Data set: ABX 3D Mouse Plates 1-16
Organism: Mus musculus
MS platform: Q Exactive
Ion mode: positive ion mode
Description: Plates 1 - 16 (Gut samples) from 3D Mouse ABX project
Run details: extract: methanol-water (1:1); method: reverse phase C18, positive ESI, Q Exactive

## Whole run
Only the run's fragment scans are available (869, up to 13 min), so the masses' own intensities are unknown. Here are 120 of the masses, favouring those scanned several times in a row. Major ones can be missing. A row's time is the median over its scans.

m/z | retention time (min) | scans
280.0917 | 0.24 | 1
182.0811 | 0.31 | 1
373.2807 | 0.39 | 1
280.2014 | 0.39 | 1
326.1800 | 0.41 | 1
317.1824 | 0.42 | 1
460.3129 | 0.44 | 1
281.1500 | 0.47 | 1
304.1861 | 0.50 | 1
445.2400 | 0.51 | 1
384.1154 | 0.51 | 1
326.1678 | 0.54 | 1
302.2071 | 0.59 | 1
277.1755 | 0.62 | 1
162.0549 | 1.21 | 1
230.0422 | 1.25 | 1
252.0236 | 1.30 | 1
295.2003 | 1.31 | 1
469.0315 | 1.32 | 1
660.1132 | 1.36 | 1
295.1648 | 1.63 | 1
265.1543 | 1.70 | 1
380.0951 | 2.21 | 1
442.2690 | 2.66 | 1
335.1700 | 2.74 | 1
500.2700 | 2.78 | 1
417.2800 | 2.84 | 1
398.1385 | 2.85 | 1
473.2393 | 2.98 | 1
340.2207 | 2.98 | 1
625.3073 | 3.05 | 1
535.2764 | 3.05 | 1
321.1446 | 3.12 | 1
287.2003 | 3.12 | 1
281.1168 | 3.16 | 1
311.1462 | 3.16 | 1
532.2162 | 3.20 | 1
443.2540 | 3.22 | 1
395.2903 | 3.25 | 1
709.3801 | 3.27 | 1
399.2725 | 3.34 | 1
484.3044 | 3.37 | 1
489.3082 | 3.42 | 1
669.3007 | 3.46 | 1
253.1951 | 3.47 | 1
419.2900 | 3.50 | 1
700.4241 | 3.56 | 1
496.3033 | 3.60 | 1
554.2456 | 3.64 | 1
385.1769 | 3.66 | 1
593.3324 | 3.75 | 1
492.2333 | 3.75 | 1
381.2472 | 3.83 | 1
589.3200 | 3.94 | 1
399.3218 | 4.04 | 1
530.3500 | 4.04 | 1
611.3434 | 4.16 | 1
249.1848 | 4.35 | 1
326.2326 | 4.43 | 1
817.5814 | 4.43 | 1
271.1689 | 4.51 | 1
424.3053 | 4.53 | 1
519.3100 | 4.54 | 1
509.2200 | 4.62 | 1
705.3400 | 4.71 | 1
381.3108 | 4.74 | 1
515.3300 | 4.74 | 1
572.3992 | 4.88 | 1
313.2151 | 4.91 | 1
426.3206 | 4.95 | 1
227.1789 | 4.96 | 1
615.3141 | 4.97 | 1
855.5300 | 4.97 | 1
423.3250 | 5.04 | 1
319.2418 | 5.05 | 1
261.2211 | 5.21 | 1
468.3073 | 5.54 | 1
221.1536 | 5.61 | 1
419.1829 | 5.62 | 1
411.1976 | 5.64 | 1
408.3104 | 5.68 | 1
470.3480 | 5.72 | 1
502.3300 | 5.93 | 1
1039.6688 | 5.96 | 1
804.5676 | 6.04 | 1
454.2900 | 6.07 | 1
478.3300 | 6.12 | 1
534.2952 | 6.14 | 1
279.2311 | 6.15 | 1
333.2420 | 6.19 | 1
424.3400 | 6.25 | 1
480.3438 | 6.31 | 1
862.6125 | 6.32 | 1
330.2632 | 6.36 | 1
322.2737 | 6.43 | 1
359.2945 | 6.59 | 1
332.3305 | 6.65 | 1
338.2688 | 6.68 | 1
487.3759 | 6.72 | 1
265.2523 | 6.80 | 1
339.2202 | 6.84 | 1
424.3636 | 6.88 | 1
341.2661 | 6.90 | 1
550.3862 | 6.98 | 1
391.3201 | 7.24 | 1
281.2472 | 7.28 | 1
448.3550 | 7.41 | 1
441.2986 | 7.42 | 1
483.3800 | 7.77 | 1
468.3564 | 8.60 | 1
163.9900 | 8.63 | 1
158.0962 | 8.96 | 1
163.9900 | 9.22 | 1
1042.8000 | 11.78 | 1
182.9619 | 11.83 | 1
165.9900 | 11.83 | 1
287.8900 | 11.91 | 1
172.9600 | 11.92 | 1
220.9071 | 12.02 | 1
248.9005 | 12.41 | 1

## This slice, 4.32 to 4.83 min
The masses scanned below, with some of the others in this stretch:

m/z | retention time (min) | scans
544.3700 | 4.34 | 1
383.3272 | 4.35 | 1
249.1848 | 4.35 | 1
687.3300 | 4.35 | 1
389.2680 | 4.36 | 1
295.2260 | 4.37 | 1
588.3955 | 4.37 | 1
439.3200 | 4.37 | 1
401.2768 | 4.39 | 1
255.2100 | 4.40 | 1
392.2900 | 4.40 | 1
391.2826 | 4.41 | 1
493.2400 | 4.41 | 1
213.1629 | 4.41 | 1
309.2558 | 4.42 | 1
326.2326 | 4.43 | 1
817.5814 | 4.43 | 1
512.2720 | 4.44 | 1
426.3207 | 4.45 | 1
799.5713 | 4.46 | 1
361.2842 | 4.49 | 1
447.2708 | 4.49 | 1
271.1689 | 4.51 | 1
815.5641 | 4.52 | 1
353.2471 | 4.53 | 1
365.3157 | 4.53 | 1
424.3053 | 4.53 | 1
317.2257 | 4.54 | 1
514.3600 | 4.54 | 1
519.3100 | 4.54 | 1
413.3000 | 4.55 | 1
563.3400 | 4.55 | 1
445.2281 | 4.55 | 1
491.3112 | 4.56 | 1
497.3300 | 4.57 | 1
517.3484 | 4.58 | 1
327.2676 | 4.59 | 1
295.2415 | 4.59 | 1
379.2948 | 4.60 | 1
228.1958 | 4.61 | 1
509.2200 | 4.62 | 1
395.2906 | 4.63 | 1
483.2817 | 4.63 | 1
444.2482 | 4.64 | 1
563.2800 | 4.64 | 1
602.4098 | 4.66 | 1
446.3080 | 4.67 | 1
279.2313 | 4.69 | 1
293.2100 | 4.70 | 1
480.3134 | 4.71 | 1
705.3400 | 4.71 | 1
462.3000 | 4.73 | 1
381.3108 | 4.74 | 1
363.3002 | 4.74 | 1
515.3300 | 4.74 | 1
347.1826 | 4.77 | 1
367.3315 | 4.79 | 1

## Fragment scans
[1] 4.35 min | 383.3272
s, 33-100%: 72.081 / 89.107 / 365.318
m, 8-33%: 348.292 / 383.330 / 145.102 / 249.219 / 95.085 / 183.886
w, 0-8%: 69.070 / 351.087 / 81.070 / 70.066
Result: Best ion formula, uncertain: C22H43N2O3+.
Fragment ions: 383.330 precursor | 365.318 C22H41N2O2+ (loss of H2O) | 145.102 C11H13+ | 95.085 C7H11+ | 89.107 C4H13N2+ | 81.070 C6H9+ | 72.081 C4H10N+ | 70.066 C4H8N+ | 69.070 C5H9+

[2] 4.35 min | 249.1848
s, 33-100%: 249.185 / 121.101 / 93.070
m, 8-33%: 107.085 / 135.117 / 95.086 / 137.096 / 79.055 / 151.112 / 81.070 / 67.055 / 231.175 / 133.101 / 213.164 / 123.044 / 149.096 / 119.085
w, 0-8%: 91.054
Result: Ion formula C16H25O2+; adduct and structure open.
Fragment ions: 249.185 precursor | 231.175 C16H23O+ (loss of H2O) | 213.164 C16H21+ (loss of 2 H2O) | 151.112 C10H15O+ (loss of C6H10O) | 149.096 C10H13O+ | 137.096 C9H13O+ | 135.117 C10H15+ | 133.101 C10H13+ | 123.044 C7H7O2+ | 121.101 C9H13+ | 119.085 C9H11+ | 107.085 C8H11+ | 95.086 C7H11+ | 93.070 C7H9+ | 91.054 C7H7+ | 81.070 C6H9+ | 79.055 C6H7+ | 67.055 C5H7+

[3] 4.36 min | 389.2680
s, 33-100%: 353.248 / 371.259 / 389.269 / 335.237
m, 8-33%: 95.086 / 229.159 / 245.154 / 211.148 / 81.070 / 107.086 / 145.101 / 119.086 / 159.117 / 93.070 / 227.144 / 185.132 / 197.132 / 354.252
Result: Ion formula C24H37O4+; adduct and structure open. Class: Steroids and steroid derivatives.
Fragment ions: 389.269 precursor | 371.259 C24H35O3+ (loss of H2O) | 353.248 C24H33O2+ (loss of 2 H2O) | 335.237 C24H31O+ (loss of 3 H2O) | 245.154 C16H21O2+ | 229.159 C16H21O+ | 227.144 C16H19O+ | 211.148 C16H19+ | 197.132 C15H17+ | 185.132 C14H17+ | 159.117 C12H15+ | 145.101 C11H13+ | 119.086 C9H11+ | 107.086 C8H11+ | 95.086 C7H11+ | 93.070 C7H9+ | 81.070 C6H9+

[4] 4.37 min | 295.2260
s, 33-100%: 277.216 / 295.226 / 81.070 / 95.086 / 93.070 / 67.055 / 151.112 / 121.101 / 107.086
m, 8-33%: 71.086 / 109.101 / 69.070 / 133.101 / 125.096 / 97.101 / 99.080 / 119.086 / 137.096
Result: Ion formula C18H31O3+; adduct and structure open.
Fragment ions: 295.226 precursor | 277.216 C18H29O2+ (loss of H2O) | 151.112 C10H15O+ | 137.096 C9H13O+ | 133.101 C10H13+ | 125.096 C8H13O+ | 121.101 C9H13+ | 119.086 C9H11+ | 109.101 C8H13+ | 107.086 C8H11+ | 99.080 C6H11O+ | 97.101 C7H13+ | 95.086 C7H11+ | 93.070 C7H9+ | 81.070 C6H9+ | 71.086 C5H11+ | 69.070 C5H9+ | 67.055 C5H7+

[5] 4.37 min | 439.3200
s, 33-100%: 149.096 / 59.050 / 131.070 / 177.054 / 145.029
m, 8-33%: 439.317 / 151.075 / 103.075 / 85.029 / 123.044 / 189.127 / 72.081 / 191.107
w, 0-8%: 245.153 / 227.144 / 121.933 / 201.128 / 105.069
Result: Precursor ion composition C29H43O3+; no structure assigned.
Fragment ions: 439.317 precursor | 245.153 C16H21O2+ | 201.128 C14H17O+ | 191.107 C12H15O2+ | 189.127 C13H17O+ | 177.054 C10H9O3+ | 151.075 C9H11O2+ | 149.096 C10H13O+ | 145.029 C9H5O2+ | 131.070 C6H11O3+ | 123.044 C7H7O2+ | 105.069 C8H9+ | 103.075 C5H11O2+ | 85.029 C4H5O2+ | 59.050 C3H7O+

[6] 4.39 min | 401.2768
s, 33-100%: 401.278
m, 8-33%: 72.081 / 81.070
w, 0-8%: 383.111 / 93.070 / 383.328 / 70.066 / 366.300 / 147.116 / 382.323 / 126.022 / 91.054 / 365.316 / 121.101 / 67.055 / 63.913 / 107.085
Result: Ion formula C22H38N2NaO3+; adduct and structure open. Another ion of the same compound would help confirm this.
Fragment ions: 401.278 precursor | 147.116 C11H15+ | 121.101 C9H13+ | 107.085 C8H11+ | 93.070 C7H9+ | 91.054 C7H7+ | 81.070 C6H9+ | 72.081 C4H10N+ | 70.066 C4H8N+ | 67.055 C5H7+

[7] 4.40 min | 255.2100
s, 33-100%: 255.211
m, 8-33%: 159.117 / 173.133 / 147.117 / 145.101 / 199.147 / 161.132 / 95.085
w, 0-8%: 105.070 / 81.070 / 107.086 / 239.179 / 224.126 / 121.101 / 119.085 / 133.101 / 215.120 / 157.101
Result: Ion formula C19H27+; adduct and structure open. Class: Steroids and steroid derivatives.
Structure candidates for C19H30O2 [M+H-2H2O]+, most likely first: CC12C=CCC1C1C(O)CC3CC(O)CCC3(C)C1CC2, p=10% | something else, p=90%
Fragment ions: 255.211 precursor | 239.179 C18H23+ (loss of CH4) | 199.147 C15H19+ (loss of C4H8) | 173.133 C13H17+ (loss of C6H10) | 161.132 C12H17+ (loss of C7H10) | 159.117 C12H15+ (loss of C7H12) | 157.101 C12H13+ (loss of C7H14) | 147.117 C11H15+ | 145.101 C11H13+ | 133.101 C10H13+ | 121.101 C9H13+ | 119.085 C9H11+ | 107.086 C8H11+ | 105.070 C8H9+ | 95.085 C7H11+ | 81.070 C6H9+

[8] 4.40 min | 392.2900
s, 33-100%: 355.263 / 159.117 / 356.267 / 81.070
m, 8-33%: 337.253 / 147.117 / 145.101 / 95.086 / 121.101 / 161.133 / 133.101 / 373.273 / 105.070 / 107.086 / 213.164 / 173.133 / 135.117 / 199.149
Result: Fragments with one fitting formula: 173.133 C13H17+, 161.133 C12H17+, 159.117 C12H15+, 147.117 C11H15+, 145.101 C11H13+, 135.117 C10H15+, 133.101 C10H13+, 121.101 C9H13+, 107.086 C8H11+, 105.070 C8H9+, 95.086 C7H11+, 81.070 C6H9+.

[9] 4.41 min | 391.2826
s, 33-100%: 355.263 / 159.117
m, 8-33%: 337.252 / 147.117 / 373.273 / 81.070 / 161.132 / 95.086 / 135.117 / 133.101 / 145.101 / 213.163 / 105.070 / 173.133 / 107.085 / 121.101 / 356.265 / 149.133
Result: C24H39O4+; most likely C24H38O4 as [M+H]+. No structure assigned. Class: Steroids and steroid derivatives.
Structure candidates, most likely first: CC(CCC(=O)O)C1CCC2C3CC(=O)C4CC(O)CCC4(C)C3CCC12C as [M+H]+, p=16% | 3beta,7beta-Dihydroxychol-5-en-24-oic Acid, CC(CCC(=O)O)C1CCC2C3C(O)C=C4CC(O)CCC4(C)C3CCC12C as [M+H]+, p=6% | Muricholic acid, CC(CCC(=O)O)C1CCC2C3C(O)C(O)C4CC(O)CCC4(C)C3CCC12C as [M+H-H2O]+, p=4% | 12alpha-hydroxy-3-oxo-5beta-cholan-24-oate, CC(CCC(=O)O)C1CCC2C3CCC4CC(=O)CCC4(C)C3CC(O)C12C as [M+H]+, p=4% | something else, p=70%
Fragment ions: 373.273 C24H37O3+ (loss of H2O) | 355.263 C24H35O2+ (loss of 2 H2O) | 337.252 C24H33O+ (loss of 3 H2O) | 213.163 C16H21+ | 173.133 C13H17+ | 161.132 C12H17+ | 159.117 C12H15+ | 149.133 C11H17+ | 147.117 C11H15+ | 145.101 C11H13+ | 135.117 C10H15+ | 133.101 C10H13+ | 121.101 C9H13+ | 107.085 C8H11+ | 105.070 C8H9+ | 95.086 C7H11+ | 81.070 C6H9+

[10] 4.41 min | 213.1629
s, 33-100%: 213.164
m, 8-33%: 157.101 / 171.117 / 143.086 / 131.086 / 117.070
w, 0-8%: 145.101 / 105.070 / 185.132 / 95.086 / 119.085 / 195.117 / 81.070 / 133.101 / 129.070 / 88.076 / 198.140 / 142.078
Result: Ion formula C16H21+; adduct and structure open. Possibly formed in the source.
Fragment ions: 213.164 precursor | 185.132 C14H17+ (loss of C2H4) | 171.117 C13H15+ (loss of C3H6) | 157.101 C12H13+ (loss of C4H8) | 145.101 C11H13+ (loss of C5H8) | 143.086 C11H11+ (loss of C5H10) | 133.101 C10H13+ (loss of C6H8) | 131.086 C10H11+ (loss of C6H10) | 129.070 C10H9+ (loss of C6H12) | 119.085 C9H11+ (loss of C7H10) | 117.070 C9H9+ (loss of C7H12) | 105.070 C8H9+ | 95.086 C7H11+ | 81.070 C6H9+

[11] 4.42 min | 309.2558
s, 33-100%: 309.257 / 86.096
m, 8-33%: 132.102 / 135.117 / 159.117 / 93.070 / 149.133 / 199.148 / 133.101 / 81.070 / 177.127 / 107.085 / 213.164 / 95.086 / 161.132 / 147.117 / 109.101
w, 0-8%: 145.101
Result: Fragments with one fitting formula: 161.132 C12H17+, 159.117 C12H15+, 149.133 C11H17+, 147.117 C11H15+, 145.101 C11H13+, 135.117 C10H15+, 133.101 C10H13+, 109.101 C8H13+, 107.085 C8H11+, 95.086 C7H11+, 93.070 C7H9+, 86.096 C5H12N+, 81.070 C6H9+.

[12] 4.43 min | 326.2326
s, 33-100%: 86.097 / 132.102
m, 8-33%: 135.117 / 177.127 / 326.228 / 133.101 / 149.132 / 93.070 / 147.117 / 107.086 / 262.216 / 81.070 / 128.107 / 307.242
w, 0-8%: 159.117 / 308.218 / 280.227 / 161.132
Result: Level 3: related to the [M+H]+ ion of JA-L-Ile, CCC=CCC1C(=O)CCC1CC(=O)NC(C(=O)O)C(C)CC, with +H2 (+2.0157 Da). That gives C18H31NO4 ([M+H]+). The scaffold is a hypothesis.
Fragment ions: 280.227 C17H30NO2+ (loss of CH2O2) | 262.216 C17H28NO+ (loss of CH2O2 + H2O) | 177.127 C12H17O+ | 149.132 C11H17+ | 147.117 C11H15+ | 135.117 C10H15+ | 133.101 C10H13+ | 132.102 C6H14NO2+ | 128.107 C7H14NO+ | 107.086 C8H11+ | 93.070 C7H9+ | 86.097 C5H12N+ | 81.070 C6H9+

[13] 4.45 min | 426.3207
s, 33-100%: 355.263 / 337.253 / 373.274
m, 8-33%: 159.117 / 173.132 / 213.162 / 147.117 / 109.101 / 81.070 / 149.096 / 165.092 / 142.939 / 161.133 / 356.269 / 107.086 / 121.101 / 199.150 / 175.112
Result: Ion formula C24H44NO5+; adduct and structure open. Class: Steroids and steroid derivatives.
Fragment ions: 373.274 C24H37O3+ (loss of 2 H2O + NH3) | 355.263 C24H35O2+ | 337.253 C24H33O+ | 175.112 C12H15O+ | 173.132 C13H17+ | 165.092 C10H13O2+ | 161.133 C12H17+ | 159.117 C12H15+ | 149.096 C10H13O+ | 147.117 C11H15+ | 121.101 C9H13+ | 109.101 C8H13+ | 107.086 C8H11+ | 81.070 C6H9+

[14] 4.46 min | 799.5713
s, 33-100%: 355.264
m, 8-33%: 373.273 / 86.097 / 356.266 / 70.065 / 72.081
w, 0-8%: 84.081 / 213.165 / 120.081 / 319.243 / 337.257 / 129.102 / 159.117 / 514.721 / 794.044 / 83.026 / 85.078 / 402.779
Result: Fragments with one fitting formula: 129.102 C6H13N2O+, 120.081 C8H10N+, 86.097 C5H12N+, 84.081 C5H10N+, 72.081 C4H10N+, 70.065 C4H8N+.

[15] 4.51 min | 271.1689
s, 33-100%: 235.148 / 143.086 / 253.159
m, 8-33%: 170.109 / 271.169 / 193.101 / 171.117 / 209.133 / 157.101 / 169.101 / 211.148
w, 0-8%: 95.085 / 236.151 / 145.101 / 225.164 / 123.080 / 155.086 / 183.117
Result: Ion formula C18H23O2+; adduct and structure open.
Fragment ions: 271.169 precursor | 253.159 C18H21O+ (loss of H2O) | 235.148 C18H19+ (loss of 2 H2O) | 225.164 C17H21+ (loss of CH2O2) | 211.148 C16H19+ (loss of C2H4O2) | 209.133 C16H17+ (loss of C2H6O2) | 193.101 C15H13+ | 183.117 C14H15+ (loss of C4H8O2) | 171.117 C13H15+ | 170.109 C13H14+• | 169.101 C13H13+ | 157.101 C12H13+ | 155.086 C12H11+ | 145.101 C11H13+ | 143.086 C11H11+ | 123.080 C8H11O+ | 95.085 C7H11+

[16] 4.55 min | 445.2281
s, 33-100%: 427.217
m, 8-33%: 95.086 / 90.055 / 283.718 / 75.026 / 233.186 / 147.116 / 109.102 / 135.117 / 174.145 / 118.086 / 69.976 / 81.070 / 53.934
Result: Best ion formula, uncertain: C28H30FN2O2+.
Fragment ions: 427.217 C28H28FN2O+ (loss of H2O) | 147.116 C11H15+ | 118.086 C5H12NO2+ | 109.102 C8H13+ | 95.086 C7H11+ | 90.055 C3H8NO2+ | 81.070 C6H9+

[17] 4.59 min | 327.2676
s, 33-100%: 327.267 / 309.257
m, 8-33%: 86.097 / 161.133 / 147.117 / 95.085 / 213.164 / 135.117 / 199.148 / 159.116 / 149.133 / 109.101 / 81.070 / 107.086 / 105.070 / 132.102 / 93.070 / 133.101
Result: Precursor loses H2O to 309.257. Fragments with one fitting formula: 161.133 C12H17+, 159.116 C12H15+, 149.133 C11H17+, 147.117 C11H15+, 135.117 C10H15+, 133.101 C10H13+, 109.101 C8H13+, 107.086 C8H11+, 105.070 C8H9+, 95.085 C7H11+, 93.070 C7H9+, 86.097 C5H12N+, 81.070 C6H9+.

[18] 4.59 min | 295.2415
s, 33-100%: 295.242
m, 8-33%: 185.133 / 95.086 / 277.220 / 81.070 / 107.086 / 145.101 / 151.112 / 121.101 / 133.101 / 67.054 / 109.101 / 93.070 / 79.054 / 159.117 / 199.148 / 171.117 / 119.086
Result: Best ion formula, uncertain: C22H31+.
Fragment ions: 295.242 precursor | 199.148 C15H19+ (loss of C7H12) | 185.133 C14H17+ | 171.117 C13H15+ | 159.117 C12H15+ | 145.101 C11H13+ | 133.101 C10H13+ | 121.101 C9H13+ | 119.086 C9H11+ | 109.101 C8H13+ | 107.086 C8H11+ | 95.086 C7H11+ | 93.070 C7H9+ | 81.070 C6H9+ | 79.054 C6H7+ | 67.054 C5H7+

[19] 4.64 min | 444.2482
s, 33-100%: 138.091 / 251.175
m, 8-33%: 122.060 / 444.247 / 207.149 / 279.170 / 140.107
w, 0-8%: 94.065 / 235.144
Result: Ranked ion formulas (unconfirmed): C24H34N3O5+ 0.76. If right, neutral C24H33N3O5, [M+H]+. Assuming C24H34N3O5+: fragments: 279.170 C15H23N2O3+, 251.175 C14H23N2O2+, 207.149 C12H19N2O+, 140.107 C8H14NO+, 138.091 C8H12NO+, 122.060 C7H8NO+, 94.065 C6H8N+.

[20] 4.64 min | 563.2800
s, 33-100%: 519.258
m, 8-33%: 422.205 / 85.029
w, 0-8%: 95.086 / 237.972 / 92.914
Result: Fragments with one fitting formula: 95.086 C7H11+, 85.029 C4H5O2+.

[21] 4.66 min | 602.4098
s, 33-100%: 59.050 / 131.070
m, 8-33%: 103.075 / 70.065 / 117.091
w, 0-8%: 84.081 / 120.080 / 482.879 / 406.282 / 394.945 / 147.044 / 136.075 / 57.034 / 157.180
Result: Ranked ion formulas (unconfirmed): C28H60NO12+ 0.69. Assuming C28H60NO12+: peaks explained: 147.044 C9H7O2+, 131.070 C6H11O3+, 117.091 C6H13O2+, 103.075 C5H11O2+, 59.050 C3H7O+, 57.034 C3H5O+.

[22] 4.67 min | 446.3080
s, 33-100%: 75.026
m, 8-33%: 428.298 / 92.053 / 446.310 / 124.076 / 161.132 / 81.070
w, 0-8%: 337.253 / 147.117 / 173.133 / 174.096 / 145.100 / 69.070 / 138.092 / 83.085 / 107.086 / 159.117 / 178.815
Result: Best ion formula, uncertain: C27H44NO2S+.
Structure candidates for C27H45NO3S [M+H-H2O]+, most likely first: CSCCNC(=O)CCC(C)C1CCC2C3C(=O)CC4CC(O)CCC4(C)C3CCC12C (in silico), p=14% | something else, p=86%
Fragment ions: 446.310 precursor | 428.298 C27H42NOS+ (loss of H2O) | 337.253 C24H33O+ | 174.096 C8H16NOS+ | 173.133 C13H17+ | 161.132 C12H17+ | 159.117 C12H15+ | 147.117 C11H15+ | 145.100 C11H13+ | 138.092 C8H12NO+ | 124.076 C7H10NO+ | 107.086 C8H11+ | 92.053 C3H10NS+ | 83.085 C6H11+ | 81.070 C6H9+ | 75.026 C3H7S+ | 69.070 C5H9+

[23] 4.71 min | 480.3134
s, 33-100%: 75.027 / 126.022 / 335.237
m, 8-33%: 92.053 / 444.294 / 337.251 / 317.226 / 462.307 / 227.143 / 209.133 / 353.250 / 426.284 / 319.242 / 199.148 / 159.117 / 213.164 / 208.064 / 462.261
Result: C27H46NO4S+; most likely C27H45NO4S as [M+H]+. No structure assigned. Class: Steroids and steroid derivatives.
Structure candidates for C27H45NO4S [M+H]+, most likely first: CSCCNC(=O)CCC(C)C1CCC2C3C(O)CC4CC(O)CCC4(C)C3CC(=O)C12C (in silico), p=14% | something else, p=86%
Fragment ions: 444.294 C27H42NO2S+ (loss of 2 H2O) | 426.284 C27H40NOS+ (loss of 3 H2O) | 353.250 C21H37O2S+ | 335.237 C24H31O+ | 319.242 C24H31+ | 317.226 C24H29+ | 227.143 C16H19O+ | 213.164 C16H21+ | 209.133 C16H17+ | 208.064 C7H14NO4S+ | 199.148 C15H19+ | 159.117 C12H15+ | 126.022 C2H8NO3S+ | 92.053 C3H10NS+ | 75.027 C3H7S+

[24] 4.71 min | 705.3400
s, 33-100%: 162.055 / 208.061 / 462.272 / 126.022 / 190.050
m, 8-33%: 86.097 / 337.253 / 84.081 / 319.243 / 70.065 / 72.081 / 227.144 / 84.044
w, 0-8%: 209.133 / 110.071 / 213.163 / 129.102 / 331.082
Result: Fragments with one fitting formula: 129.102 C6H13N2O+, 110.071 C5H8N3+, 86.097 C5H12N+, 84.081 C5H10N+, 84.044 C4H6NO+, 72.081 C4H10N+, 70.065 C4H8N+.

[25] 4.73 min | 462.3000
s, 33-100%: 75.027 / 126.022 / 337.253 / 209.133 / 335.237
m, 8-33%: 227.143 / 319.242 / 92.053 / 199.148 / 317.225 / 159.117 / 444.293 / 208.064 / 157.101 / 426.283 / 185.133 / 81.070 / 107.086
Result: Fragments with one fitting formula: 159.117 C12H15+, 157.101 C12H13+, 107.086 C8H11+, 81.070 C6H9+.

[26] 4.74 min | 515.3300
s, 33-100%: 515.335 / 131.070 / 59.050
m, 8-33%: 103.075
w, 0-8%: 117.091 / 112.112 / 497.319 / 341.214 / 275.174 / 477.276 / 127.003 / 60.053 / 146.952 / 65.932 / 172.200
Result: Fragments with one fitting formula: 131.070 C6H11O3+, 117.091 C6H13O2+, 112.112 C7H14N+, 103.075 C5H11O2+, 59.050 C3H7O+. Ranked ion formulas (unconfirmed): C24H48N2NaO8+ 0.20.

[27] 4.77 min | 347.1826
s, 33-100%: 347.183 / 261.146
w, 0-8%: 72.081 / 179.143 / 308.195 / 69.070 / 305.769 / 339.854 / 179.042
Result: Best ion formula, uncertain: C18H28NaO5+.
Fragment ions: 347.183 precursor | 261.146 C14H22NaO3+ (loss of C4H6O2) | 179.143 C12H19O+ | 69.070 C5H9+

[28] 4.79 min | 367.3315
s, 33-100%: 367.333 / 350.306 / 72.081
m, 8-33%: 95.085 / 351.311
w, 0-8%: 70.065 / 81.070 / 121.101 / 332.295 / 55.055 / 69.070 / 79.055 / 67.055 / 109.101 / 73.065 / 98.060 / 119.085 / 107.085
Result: Tentatively the lipid FA 18:2;O amide of putrescine (C22H42N2O2, [M+H]+).
Fragment ions: 367.333 precursor | 350.306 C22H40NO2+ (loss of NH3) | 332.295 C22H38NO+ (loss of H2O + NH3) | 121.101 C9H13+ | 95.085 C7H11+ | 81.070 C6H9+ | 79.055 C6H7+ | 72.081 C4H10N+ | 70.065 C4H8N+ | 69.070 C5H9+ | 67.055 C5H7+ | 55.055 C4H7+

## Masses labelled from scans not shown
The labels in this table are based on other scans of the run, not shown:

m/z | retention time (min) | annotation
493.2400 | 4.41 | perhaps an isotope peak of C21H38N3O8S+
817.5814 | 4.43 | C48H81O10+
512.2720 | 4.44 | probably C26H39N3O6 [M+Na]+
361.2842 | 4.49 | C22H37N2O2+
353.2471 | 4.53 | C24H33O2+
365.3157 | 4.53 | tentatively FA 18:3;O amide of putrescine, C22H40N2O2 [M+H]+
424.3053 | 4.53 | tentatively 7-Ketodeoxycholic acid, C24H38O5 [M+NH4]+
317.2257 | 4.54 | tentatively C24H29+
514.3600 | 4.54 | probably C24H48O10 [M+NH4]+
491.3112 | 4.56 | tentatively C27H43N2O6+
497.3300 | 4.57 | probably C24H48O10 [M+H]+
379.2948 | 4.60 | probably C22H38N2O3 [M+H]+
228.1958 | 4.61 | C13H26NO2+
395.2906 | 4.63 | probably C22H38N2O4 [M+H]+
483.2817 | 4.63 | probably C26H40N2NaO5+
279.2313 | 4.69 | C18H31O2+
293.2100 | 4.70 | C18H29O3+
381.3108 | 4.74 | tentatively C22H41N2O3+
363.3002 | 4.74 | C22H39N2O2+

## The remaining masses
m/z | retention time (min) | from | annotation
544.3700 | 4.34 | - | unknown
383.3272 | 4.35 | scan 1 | tentatively C22H43N2O3+
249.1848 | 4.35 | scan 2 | C16H25O2+
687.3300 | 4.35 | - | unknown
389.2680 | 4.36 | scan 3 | C24H37O4+
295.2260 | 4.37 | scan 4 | C18H31O3+
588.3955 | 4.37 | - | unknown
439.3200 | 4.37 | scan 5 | C29H43O3+
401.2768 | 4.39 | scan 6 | probably C22H38N2NaO3+
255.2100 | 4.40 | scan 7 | C19H27+
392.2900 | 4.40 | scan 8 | unknown
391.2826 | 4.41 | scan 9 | probably C24H38O4 [M+H]+
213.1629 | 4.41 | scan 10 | C16H21+
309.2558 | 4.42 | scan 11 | unknown
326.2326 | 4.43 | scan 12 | probably C18H31NO4 [M+H]+
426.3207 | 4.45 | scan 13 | C24H44NO5+
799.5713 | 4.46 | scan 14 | unknown
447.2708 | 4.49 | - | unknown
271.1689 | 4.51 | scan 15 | C18H23O2+
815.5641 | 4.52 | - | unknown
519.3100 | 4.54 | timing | probably [M+Na]+ of the molecule that gives 497.3300 (C24H48O10)
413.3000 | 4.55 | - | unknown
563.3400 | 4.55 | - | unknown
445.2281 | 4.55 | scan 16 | tentatively C28H30FN2O2+
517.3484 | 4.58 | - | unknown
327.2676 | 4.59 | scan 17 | unknown
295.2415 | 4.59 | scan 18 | tentatively C22H31+
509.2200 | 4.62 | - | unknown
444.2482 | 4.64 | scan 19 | unknown
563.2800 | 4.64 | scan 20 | unknown
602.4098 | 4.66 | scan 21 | unknown
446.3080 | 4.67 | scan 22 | tentatively C27H44NO2S+
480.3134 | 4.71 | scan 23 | probably C27H45NO4S [M+H]+
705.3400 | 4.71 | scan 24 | unknown
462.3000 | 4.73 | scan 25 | unknown
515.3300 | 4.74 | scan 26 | unknown
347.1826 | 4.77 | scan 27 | tentatively C18H28NaO5+
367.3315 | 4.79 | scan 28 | tentatively FA 18:2;O amide of putrescine, C22H42N2O2 [M+H]+

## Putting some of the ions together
- At 4.57 min, 2 masses probably come from one molecule, C24H48O10: 497.3300 [M+H]+ and 519.3100 [M+Na]+.